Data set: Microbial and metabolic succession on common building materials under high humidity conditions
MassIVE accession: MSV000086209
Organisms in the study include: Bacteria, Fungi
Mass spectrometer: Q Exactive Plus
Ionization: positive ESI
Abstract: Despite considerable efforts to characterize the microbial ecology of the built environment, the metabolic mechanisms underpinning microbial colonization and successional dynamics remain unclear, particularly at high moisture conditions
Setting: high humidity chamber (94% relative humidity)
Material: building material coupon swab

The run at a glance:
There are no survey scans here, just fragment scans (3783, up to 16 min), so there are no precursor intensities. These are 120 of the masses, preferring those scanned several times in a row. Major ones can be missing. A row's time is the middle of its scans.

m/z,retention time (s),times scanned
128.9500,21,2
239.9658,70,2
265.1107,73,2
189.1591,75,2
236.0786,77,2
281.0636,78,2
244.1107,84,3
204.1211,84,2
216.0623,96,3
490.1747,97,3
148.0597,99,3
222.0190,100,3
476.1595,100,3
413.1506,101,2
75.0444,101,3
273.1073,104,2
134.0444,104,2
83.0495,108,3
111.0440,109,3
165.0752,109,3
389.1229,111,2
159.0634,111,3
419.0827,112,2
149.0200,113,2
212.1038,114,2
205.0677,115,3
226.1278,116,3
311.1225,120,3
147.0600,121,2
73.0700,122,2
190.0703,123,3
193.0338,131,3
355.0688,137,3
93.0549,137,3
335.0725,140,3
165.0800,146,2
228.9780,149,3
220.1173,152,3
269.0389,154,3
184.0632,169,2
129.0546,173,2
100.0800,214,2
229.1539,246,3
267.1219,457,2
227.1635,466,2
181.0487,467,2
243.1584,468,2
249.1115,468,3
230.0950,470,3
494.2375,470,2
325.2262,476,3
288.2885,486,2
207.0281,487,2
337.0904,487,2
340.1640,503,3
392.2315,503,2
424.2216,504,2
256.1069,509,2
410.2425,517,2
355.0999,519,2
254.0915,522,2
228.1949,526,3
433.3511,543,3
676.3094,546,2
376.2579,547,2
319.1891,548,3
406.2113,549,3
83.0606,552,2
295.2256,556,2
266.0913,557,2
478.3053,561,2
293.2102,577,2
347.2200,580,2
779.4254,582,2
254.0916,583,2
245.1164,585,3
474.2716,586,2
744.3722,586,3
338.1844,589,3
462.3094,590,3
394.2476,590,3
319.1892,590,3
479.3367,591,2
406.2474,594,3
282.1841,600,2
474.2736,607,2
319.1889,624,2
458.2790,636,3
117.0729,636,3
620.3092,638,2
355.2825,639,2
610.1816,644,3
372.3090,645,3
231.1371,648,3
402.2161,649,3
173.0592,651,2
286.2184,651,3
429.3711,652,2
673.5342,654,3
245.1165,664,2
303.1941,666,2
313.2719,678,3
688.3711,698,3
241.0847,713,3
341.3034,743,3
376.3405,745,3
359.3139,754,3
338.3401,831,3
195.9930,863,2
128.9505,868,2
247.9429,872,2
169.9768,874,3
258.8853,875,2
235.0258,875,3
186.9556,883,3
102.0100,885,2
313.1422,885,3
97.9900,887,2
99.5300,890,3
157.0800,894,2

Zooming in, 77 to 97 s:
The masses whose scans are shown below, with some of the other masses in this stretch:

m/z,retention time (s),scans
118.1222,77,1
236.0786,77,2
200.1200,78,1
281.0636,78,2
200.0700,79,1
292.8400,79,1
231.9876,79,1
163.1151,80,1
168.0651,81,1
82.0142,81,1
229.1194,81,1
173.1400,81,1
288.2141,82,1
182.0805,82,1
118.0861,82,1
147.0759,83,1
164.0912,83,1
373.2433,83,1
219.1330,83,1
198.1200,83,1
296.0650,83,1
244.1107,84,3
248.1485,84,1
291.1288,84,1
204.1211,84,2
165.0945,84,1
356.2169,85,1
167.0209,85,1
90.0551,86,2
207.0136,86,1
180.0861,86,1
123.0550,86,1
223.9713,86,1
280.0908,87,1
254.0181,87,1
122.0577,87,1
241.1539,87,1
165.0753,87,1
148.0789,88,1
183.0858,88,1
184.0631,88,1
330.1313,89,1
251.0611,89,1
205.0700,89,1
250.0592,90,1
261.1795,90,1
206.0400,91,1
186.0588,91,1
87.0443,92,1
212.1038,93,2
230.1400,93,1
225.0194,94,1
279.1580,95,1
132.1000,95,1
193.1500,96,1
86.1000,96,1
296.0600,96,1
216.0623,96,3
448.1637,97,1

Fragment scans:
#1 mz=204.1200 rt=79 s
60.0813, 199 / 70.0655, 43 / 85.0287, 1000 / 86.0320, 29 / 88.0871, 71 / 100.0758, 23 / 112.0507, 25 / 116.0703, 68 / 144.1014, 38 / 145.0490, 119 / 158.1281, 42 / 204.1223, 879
The ion is C9H18NO4+.
Peaks: 60.0813 C3H10N+; 70.0655 C4H8N+; 85.0287 C4H5O2+; 116.0703 C5H10NO2+ loss of C4H8O2; 145.0490 C6H9O4+ loss of C3H9N; 204.1223 C9H18NO4+ precursor

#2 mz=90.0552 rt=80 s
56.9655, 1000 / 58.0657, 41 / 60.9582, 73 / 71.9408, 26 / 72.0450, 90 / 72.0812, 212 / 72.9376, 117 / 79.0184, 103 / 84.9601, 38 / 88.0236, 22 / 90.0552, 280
Tentative composition C3H8NO2+. Much of the strong signal is not assigned to this ion.

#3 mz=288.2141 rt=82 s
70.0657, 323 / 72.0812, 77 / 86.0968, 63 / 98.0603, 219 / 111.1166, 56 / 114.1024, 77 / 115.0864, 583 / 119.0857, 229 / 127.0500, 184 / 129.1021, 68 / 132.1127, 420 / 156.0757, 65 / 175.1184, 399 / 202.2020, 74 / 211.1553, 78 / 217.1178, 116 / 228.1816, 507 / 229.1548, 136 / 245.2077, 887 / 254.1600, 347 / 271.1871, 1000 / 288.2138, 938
Ion C11H26N7O2+, likely [M+H]+ of C11H25N7O2; structure open. Class: Carboxylic acids and derivatives.
Peaks: 70.0657 C4H8N+; 72.0812 C4H10N+; 86.0968 C5H12N+; 98.0603 C5H8NO+; 114.1024 C5H12N3+; 115.0864 C5H11N2O+; 127.0500 C5H7N2O2+; 129.1021 C6H13N2O+; 132.1127 C5H14N3O+; 175.1184 C6H15N4O2+; 202.2020 C9H24N5+ loss of C2H2N2O2; 211.1553 C10H19N4O+ loss of CH7N3O; 228.1816 C10H22N5O+ loss of CH4N2O; 245.2077 C10H25N6O+ loss of HNCO; 271.1871 C11H23N6O2+ loss of NH3; 288.2138 C11H26N7O2+ precursor

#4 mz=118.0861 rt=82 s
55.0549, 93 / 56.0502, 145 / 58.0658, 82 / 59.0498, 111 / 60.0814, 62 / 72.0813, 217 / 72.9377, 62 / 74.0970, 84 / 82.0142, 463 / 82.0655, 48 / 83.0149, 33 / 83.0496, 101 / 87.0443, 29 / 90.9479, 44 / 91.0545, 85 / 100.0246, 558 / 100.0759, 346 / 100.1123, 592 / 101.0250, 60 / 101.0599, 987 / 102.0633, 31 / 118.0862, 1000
The ion is C5H12NO2+.
Peaks: 55.0549 C4H7+ loss of CH5NO2; 56.0502 C3H6N+ loss of C2H6O2; 58.0658 C3H8N+ loss of C2H4O2; 59.0498 C3H7O+ loss of C2H5NO; 60.0814 C3H10N+ loss of C2H2O2; 72.0813 C4H10N+ loss of CH2O2; 74.0970 C4H12N+ loss of CO2; 82.0655 C5H8N+ loss of 2 H2O; 83.0496 C5H7O+ loss of H2O + NH3; 100.0759 C5H10NO+ loss of H2O; 101.0599 C5H9O2+ loss of NH3; 118.0862 C5H12NO2+ precursor

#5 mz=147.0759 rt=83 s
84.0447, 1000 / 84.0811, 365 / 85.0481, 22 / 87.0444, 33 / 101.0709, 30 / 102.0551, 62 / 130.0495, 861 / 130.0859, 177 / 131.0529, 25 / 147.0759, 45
Glutamine, C5H10N2O3, [M+H]+, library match (level 2). SMILES N=C(O)CCC(N)C(=O)O.
Peaks: 84.0447 C4H6NO+ loss of CH5NO2; 101.0709 C4H9N2O+ loss of CH2O2; 102.0551 C4H8NO2+ loss of CH3NO; 130.0495 C5H8NO3+ loss of NH3; 147.0759 C5H11N2O3+ precursor

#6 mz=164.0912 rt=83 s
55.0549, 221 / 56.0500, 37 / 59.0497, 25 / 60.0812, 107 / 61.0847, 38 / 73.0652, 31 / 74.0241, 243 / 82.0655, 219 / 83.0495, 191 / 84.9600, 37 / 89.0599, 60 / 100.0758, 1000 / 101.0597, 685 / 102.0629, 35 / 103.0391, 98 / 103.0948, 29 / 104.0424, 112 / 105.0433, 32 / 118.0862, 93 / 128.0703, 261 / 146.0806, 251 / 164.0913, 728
The ion is C6H14NO4+.
Peaks: 55.0549 C4H7+; 60.0812 C3H10N+; 74.0241 C2H4NO2+ loss of C4H10O2; 82.0655 C5H8N+; 83.0495 C5H7O+; 89.0599 C4H9O2+ loss of C2H5NO2; 100.0758 C5H10NO+ loss of CH2O2 + H2O; 101.0597 C5H9O2+ loss of CH5NO2; 103.0391 C4H7O3+ loss of C2H7NO; 118.0862 C5H12NO2+ loss of CH2O2; 128.0703 C6H10NO2+ loss of 2 H2O; 146.0806 C6H12NO3+ loss of H2O; 164.0913 C6H14NO4+ precursor

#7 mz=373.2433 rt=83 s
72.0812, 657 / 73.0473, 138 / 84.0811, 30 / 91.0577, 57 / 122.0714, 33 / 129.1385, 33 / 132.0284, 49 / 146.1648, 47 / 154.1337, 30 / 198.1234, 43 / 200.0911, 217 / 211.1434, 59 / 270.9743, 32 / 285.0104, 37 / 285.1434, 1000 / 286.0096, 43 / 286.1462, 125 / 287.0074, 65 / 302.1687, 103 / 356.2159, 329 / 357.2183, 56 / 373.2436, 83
Ion C17H33N4O5+, likely [M+H]+ of C17H32N4O5; structure open. Class: Carboxylic acids and derivatives.
Peaks: 72.0812 C4H10N+; 132.0284 C4H6NO4+; 146.1648 C7H20N3+; 198.1234 C9H16N3O2+; 200.0911 C9H14NO4+; 211.1434 C11H19N2O2+; 285.1434 C13H21N2O5+ loss of C4H12N2; 356.2159 C17H30N3O5+ loss of NH3; 373.2436 C17H33N4O5+ precursor
Structure candidates for C17H32N4O5 [M+H]+, most likely first: Kojistatin A, CCC(C)C(NC(=O)C1OC1C(=O)O)C(=O)NCCCCNCCCN, p=19%; CC(C)CC(NC(=O)C1OC1C(=O)O)C(=O)N(CCCN)CCCCN, p=10%; CCC(C)C(NC(=O)C1OC1C(=O)O)C(=O)NCCCNCCCCN (in silico), p=6%; other, p=65%

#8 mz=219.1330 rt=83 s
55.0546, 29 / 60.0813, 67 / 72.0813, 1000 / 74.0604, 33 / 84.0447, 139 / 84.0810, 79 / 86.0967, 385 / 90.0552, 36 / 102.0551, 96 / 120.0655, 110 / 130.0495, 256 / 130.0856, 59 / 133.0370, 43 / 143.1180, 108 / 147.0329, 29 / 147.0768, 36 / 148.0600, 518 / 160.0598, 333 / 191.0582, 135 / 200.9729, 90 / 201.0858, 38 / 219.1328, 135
The ion is C9H19N2O4+.
Peaks: 60.0813 C3H10N+; 72.0813 C4H10N+; 84.0447 C4H6NO+; 84.0810 C5H10N+; 86.0967 C5H12N+; 102.0551 C4H8NO2+; 120.0655 C4H10NO3+ loss of C5H9NO; 130.0495 C5H8NO3+ loss of C4H11NO; 130.0856 C6H12NO2+ loss of C3H7NO2; 143.1180 C7H15N2O+ loss of C2H4O3; 148.0600 C5H10NO4+ loss of C4H9N; 160.0598 C6H10NO4+ loss of C3H9N; 219.1328 C9H19N2O4+ precursor

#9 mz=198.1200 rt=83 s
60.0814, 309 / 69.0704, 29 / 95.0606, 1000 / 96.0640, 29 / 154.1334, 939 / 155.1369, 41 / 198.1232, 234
Low-mass fragments fit 60.0814 C3H10N+.

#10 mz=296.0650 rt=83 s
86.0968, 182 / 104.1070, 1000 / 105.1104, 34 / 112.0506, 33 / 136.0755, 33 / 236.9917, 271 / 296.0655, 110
Best structure, with high confidence: Glycero-3-phosphocholine, C[N+](C)(C)CCOP(=O)([O-])OCC(O)CO (C8H20NO6P, [M+K]+). Class: Glycerophospholipids.
Peaks: 86.0968 C5H12N+; 104.1070 C5H14NO+ choline; 236.9917 C5H11KO6P+ loss of C3H9N; 296.0655 C8H20KNO6P+ precursor
Structure candidates for C8H20NO6P [M+K]+, most likely first: Glycero-3-phosphocholine, C[N+](C)(C)CCOP(=O)([O-])OCC(O)CO, p=95%; other, p=5%

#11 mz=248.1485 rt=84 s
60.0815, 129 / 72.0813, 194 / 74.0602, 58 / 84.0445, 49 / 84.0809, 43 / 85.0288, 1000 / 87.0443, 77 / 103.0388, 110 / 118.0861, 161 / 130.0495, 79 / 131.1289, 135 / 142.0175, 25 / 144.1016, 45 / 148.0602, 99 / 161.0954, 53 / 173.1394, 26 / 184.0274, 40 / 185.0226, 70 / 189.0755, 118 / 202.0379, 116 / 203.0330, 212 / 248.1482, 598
[M+H]+ of CAR 4:0;O, C11H21NO5 (rule-based lipid annotation).
Peaks: 60.0815 C3H10N+; 72.0813 C4H10N+; 74.0602 C3H8NO+; 84.0445 C4H6NO+; 84.0809 C5H10N+; 85.0288 C4H5O2+; 87.0443 C4H7O2+; 103.0388 C4H7O3+; 118.0861 C5H12NO2+; 130.0495 C5H8NO3+; 144.1016 C7H14NO2+; 148.0602 C5H10NO4+; 189.0755 C8H13O5+ loss of C3H9N; 248.1482 C11H22NO5+ precursor

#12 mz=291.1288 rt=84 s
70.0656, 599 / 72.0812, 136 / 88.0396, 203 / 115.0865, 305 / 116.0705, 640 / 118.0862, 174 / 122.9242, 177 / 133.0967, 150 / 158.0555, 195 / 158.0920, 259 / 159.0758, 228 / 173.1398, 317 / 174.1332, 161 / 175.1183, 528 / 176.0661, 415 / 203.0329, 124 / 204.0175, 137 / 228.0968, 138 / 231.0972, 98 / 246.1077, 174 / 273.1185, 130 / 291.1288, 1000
Best structure, with high confidence: Argininosuccinic acid, N=C(NCCCC(N)C(=O)O)NC(CC(=O)O)C(=O)O (C10H18N4O6, [M+H]+). Class: Carboxylic acids and derivatives.
Peaks: 70.0656 C4H8N+; 72.0812 C4H10N+; 88.0396 C3H6NO2+; 115.0865 C5H11N2O+; 116.0705 C5H10NO2+; 118.0862 C5H12NO2+; 133.0967 C5H13N2O2+; 158.0555 C5H8N3O3+; 158.0920 C6H12N3O2+; 159.0758 C6H11N2O3+; 173.1398 C7H17N4O+; 175.1183 C6H15N4O2+; 176.0661 C5H10N3O4+; 228.0968 C9H14N3O4+ loss of CH5NO2; 231.0972 C9H15N2O5+ loss of CH4N2O; 246.1077 C9H16N3O5+ loss of CH3NO; 273.1185 C10H17N4O5+ loss of H2O; 291.1288 C10H19N4O6+ precursor
Structure candidates for C10H18N4O6 [M+H]+, most likely first: Argininosuccinic acid, N=C(NCCCC(N)C(=O)O)NC(CC(=O)O)C(=O)O, p=94%; other, p=6%

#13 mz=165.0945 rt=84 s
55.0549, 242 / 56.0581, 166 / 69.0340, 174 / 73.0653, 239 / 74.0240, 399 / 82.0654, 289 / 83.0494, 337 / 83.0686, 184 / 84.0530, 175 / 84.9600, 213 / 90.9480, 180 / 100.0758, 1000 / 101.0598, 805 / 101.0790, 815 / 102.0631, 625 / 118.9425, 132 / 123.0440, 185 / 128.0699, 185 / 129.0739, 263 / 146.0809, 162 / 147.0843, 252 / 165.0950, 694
Ion C6H14NO4+, likely [M+H]+ of C6H13NO4; structure open. The selected precursor is its M+1 isotope peak.

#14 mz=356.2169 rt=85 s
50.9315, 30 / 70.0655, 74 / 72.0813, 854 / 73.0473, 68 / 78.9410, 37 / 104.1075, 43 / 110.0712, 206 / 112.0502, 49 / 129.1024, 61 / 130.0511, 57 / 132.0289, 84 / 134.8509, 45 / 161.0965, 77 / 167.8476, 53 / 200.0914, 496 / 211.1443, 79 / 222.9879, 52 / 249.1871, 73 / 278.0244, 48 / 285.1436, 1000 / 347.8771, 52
Comes out with scan 7, and the two masses fit one molecule, C17H32N4O5, as [M+H]+ there and [M+H-NH3]+ here. That would make the ion C17H30N3O5+.
Peaks: 70.0655 C4H8N+; 72.0813 C4H10N+; 104.1075 C5H14NO+; 110.0712 C5H8N3+; 112.0502 C4H6N3O+; 129.1024 C6H13N2O+; 132.0289 C4H6NO4+; 161.0965 C11H13O+; 200.0914 C9H14NO4+; 211.1443 C11H19N2O2+; 285.1436 C13H21N2O5+ loss of C4H9N

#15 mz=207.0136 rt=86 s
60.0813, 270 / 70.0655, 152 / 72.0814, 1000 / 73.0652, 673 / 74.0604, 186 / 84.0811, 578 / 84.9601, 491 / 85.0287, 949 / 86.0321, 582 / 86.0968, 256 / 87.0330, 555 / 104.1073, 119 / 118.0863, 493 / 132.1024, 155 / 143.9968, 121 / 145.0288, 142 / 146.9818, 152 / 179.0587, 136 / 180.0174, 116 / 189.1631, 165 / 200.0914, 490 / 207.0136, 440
Tentative composition C5H9KN2NaO3+. This ion alone may not settle the call. Much of the strong signal is not assigned to this ion.

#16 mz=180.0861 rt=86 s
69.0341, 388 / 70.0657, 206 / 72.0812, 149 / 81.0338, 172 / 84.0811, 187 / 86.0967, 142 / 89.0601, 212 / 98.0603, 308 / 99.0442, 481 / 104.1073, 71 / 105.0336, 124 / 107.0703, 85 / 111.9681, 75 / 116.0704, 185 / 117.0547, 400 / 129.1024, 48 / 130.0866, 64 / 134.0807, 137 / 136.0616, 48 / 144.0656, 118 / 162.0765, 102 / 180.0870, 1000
Ion C6H14NO5+, likely [M+H]+ of C6H13NO5; structure open.
Peaks: 69.0341 C4H5O+; 70.0657 C4H8N+; 72.0812 C4H10N+; 81.0338 C5H5O+; 84.0811 C5H10N+ loss of CH4O5; 89.0601 C4H9O2+ loss of C2H5NO3; 98.0603 C5H8NO+; 99.0442 C5H7O2+; 107.0703 C4H11O3+ loss of C2H3NO2; 116.0704 C5H10NO2+ loss of CH2O2 + H2O; 117.0547 C5H9O3+ loss of CH5NO2; 134.0807 C5H12NO3+ loss of CH2O2; 144.0656 C6H10NO3+ loss of 2 H2O; 162.0765 C6H12NO4+ loss of H2O; 180.0870 C6H14NO5+ precursor

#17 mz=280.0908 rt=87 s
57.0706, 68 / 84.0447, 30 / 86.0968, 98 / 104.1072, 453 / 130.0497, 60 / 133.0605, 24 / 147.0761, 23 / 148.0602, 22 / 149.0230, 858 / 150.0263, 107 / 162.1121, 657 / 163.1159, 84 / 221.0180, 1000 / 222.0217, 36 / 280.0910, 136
Elutes with scan 10, and the two masses fit one molecule, C8H20NO6P, as [M+K]+ there and [M+Na]+ here. [M+Na]+ of C8H20NO6P, probably Glycero-3-phosphocholine, C[N+](C)(C)CCOP(=O)([O-])OCC(O)CO. Class: Glycerophospholipids.
Peaks: 57.0706 C4H9+; 86.0968 C5H12N+; 104.1072 C5H14NO+ choline; 130.0497 C5H8NO3+; 162.1121 C7H16NO3+; 221.0180 C5H11NaO6P+ loss of C3H9N; 280.0910 C8H20NNaO6P+ precursor
Structure candidates for C8H20NO6P [M+Na]+, most likely first: Glycero-3-phosphocholine, C[N+](C)(C)CCOP(=O)([O-])OCC(O)CO, p=88%; beta-glycerylphosphocholine, C[N+](C)(C)CCOP(=O)([O-])OC(CO)CO, p=4%; other, p=8%

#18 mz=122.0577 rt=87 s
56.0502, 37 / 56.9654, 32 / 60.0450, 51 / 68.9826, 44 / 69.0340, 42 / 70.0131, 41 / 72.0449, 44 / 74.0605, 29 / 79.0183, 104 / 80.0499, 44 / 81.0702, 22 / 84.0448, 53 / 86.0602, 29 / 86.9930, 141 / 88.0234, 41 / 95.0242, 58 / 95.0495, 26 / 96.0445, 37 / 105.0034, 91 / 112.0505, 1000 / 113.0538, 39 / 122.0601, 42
Low-mass fragments fit 84.0448 C4H6NO+, 60.0450 C2H6NO+.

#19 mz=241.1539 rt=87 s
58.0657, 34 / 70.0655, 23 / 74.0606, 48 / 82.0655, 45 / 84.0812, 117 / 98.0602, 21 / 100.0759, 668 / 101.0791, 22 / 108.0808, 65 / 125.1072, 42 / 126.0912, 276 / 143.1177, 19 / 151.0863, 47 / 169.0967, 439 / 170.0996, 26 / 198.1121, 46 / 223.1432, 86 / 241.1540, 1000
The ion is C12H21N2O3+.
Peaks: 58.0657 C3H8N+; 74.0606 C3H8NO+; 82.0655 C5H8N+; 84.0812 C5H10N+; 100.0759 C5H10NO+; 108.0808 C7H10N+; 125.1072 C7H13N2+; 126.0912 C7H12NO+; 151.0863 C8H11N2O+ loss of C4H10O2; 169.0967 C8H13N2O2+ loss of C4H8O; 198.1121 C10H16NO3+ loss of C2H5N; 223.1432 C12H19N2O2+ loss of H2O; 241.1540 C12H21N2O3+ precursor

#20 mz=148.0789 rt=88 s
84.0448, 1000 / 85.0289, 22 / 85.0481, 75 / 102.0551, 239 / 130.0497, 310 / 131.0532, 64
[M+H]+ of C5H10N2O3, probably Glutamine, NC(=O)CCC(N)C(=O)O. The selected precursor is its M+1 isotope peak.

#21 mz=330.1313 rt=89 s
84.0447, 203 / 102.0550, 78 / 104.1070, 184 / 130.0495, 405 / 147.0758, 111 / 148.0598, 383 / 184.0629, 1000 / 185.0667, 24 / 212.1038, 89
Low-mass fragments fit 147.0758 C5H11N2O3+, 130.0495 C5H8NO3+, 104.1070 C5H14NO+, 102.0550 C4H8NO2+, 84.0447 C4H6NO+. Often a marker: 104.1070 (choline), 84.0447 (glutamate or glutamine fragment); isomers are possible.

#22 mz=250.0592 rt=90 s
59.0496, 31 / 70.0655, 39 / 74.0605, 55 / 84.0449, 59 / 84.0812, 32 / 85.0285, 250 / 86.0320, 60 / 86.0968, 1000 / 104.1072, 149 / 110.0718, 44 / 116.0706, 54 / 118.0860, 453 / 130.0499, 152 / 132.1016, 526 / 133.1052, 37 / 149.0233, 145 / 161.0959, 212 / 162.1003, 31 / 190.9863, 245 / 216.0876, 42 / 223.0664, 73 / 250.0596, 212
Tentative composition C7H18KNO4P+. This ion alone may not settle the call.
Peaks: 74.0605 C3H8NO+; 84.0449 C4H6NO+; 86.0968 C5H12N+; 104.1072 C5H14NO+; 190.9863 C4H9KO4P+ loss of C3H9N; 250.0596 C7H18KNO4P+ precursor

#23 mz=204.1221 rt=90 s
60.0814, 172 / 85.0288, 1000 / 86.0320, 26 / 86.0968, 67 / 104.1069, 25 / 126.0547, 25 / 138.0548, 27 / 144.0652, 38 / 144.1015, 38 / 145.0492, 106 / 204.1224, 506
Level 2: Acetylcarnitine | C9H18NO4 | [M]+ | CC(=O)OC(CC(=O)O)C[N+](C)(C)C.
Peaks: 60.0814 C3H10N+ protonated trimethylamine; 85.0288 C4H5O2+ acylcarnitine marker; 144.1015 C7H14NO2+ loss of C2H4O2; 145.0492 C6H9O4+ loss of C3H9N; 204.1224 C9H18NO4+ precursor

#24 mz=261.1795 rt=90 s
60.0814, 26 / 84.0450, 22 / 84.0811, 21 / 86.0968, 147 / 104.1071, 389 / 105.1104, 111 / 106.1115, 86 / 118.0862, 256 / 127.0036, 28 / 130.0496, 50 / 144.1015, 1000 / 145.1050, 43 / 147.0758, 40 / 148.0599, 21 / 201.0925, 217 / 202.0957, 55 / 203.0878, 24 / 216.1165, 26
Tentative composition C12H25N2O4+.
Peaks: 86.0968 C5H12N+; 104.1071 C5H14NO+; 118.0862 C5H12NO2+; 130.0496 C5H8NO3+; 144.1015 C7H14NO2+; 147.0758 C5H11N2O3+

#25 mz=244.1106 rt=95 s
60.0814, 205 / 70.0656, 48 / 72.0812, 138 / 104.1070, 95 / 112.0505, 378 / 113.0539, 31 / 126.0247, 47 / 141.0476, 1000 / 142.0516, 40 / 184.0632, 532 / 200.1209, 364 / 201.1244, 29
Tentatively S-methyl-ergothioneine, CSc1ncc(CC(C(=O)[O-])[N+](C)(C)C)[nH]1 (C10H17N3O2S, [M+H]+). Class: Carboxylic acids and derivatives.
Peaks: 60.0814 C3H10N+; 70.0656 C4H8N+; 72.0812 C4H10N+; 104.1070 C5H14NO+; 112.0505 C4H6N3O+; 141.0476 C6H9N2S+; 200.1209 C9H18N3S+ loss of CO2
Structure candidates for C10H17N3O2S [M+H]+, most likely first: S-methyl-ergothioneine, CSc1ncc(CC(C(=O)[O-])[N+](C)(C)C)[nH]1, p=69%; other, p=31%

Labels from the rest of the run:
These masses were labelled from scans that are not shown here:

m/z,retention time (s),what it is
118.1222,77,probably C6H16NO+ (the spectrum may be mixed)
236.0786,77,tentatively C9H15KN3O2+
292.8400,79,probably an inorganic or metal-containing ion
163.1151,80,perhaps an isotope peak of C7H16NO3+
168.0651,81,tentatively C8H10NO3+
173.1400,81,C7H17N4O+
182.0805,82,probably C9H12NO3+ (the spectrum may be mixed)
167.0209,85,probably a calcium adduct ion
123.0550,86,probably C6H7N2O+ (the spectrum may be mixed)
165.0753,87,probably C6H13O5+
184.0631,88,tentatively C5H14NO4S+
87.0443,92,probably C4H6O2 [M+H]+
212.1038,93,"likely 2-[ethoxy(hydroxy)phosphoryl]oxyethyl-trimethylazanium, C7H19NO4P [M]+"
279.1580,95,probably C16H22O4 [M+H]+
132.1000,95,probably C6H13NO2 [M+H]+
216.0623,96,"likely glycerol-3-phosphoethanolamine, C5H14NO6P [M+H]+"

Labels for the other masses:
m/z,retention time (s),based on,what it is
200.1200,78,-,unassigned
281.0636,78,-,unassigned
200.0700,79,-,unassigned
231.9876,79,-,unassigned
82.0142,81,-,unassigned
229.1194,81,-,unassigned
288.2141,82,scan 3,probably C11H25N7O2 [M+H]+
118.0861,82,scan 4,C5H12NO2+
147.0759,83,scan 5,"putatively Glutamine, C5H10N2O3 [M+H]+"
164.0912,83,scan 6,C6H14NO4+
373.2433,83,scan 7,probably C17H32N4O5 [M+H]+
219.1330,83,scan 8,C9H19N2O4+
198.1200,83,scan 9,unassigned
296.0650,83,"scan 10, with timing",probably [M+K]+ of the molecule that gives 280.0908 (likely Glycero-3-phosphocholine)
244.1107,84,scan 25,"tentatively S-methyl-ergothioneine, C10H17N3O2S [M+H]+"
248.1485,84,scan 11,"CAR 4:0;O, C11H21NO5 [M+H]+"
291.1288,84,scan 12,"Argininosuccinic acid, C10H18N4O6 [M+H]+"
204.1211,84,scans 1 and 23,"putatively Acetylcarnitine, C9H18NO4 [M]+"
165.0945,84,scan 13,perhaps an isotope peak of C6H14NO4+
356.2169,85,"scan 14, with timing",probably [M+H-NH3]+ of the molecule that gives 373.2433 (C17H32N4O5)
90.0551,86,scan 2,tentatively C3H8NO2+ (the spectrum may be mixed)
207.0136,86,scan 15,tentatively C5H9KN2NaO3+ (the spectrum may be mixed)
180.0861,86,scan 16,probably C6H13NO5 [M+H]+
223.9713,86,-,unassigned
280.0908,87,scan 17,"likely Glycero-3-phosphocholine, C8H20NO6P [M+Na]+"
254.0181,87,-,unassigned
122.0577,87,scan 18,unassigned
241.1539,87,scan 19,C12H21N2O3+
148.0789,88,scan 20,perhaps an isotope peak of C5H11N2O3+
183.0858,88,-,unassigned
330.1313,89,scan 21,unassigned
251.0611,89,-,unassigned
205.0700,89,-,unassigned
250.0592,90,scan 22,tentatively C7H18KNO4P+
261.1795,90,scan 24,tentatively C12H25N2O4+
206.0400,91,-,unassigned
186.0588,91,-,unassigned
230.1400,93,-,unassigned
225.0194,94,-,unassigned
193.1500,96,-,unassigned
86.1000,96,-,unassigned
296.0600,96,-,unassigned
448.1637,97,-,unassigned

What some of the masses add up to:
- At 83 s, 2 masses probably come from one molecule, C17H32N4O5: 373.2433 [M+H]+ and 356.2169 [M+H-NH3]+.
- At 87 s, 2 masses probably come from one molecule, likely Glycero-3-phosphocholine (C8H20NO6P): 280.0908 [M+Na]+ and 296.0650 [M+K]+.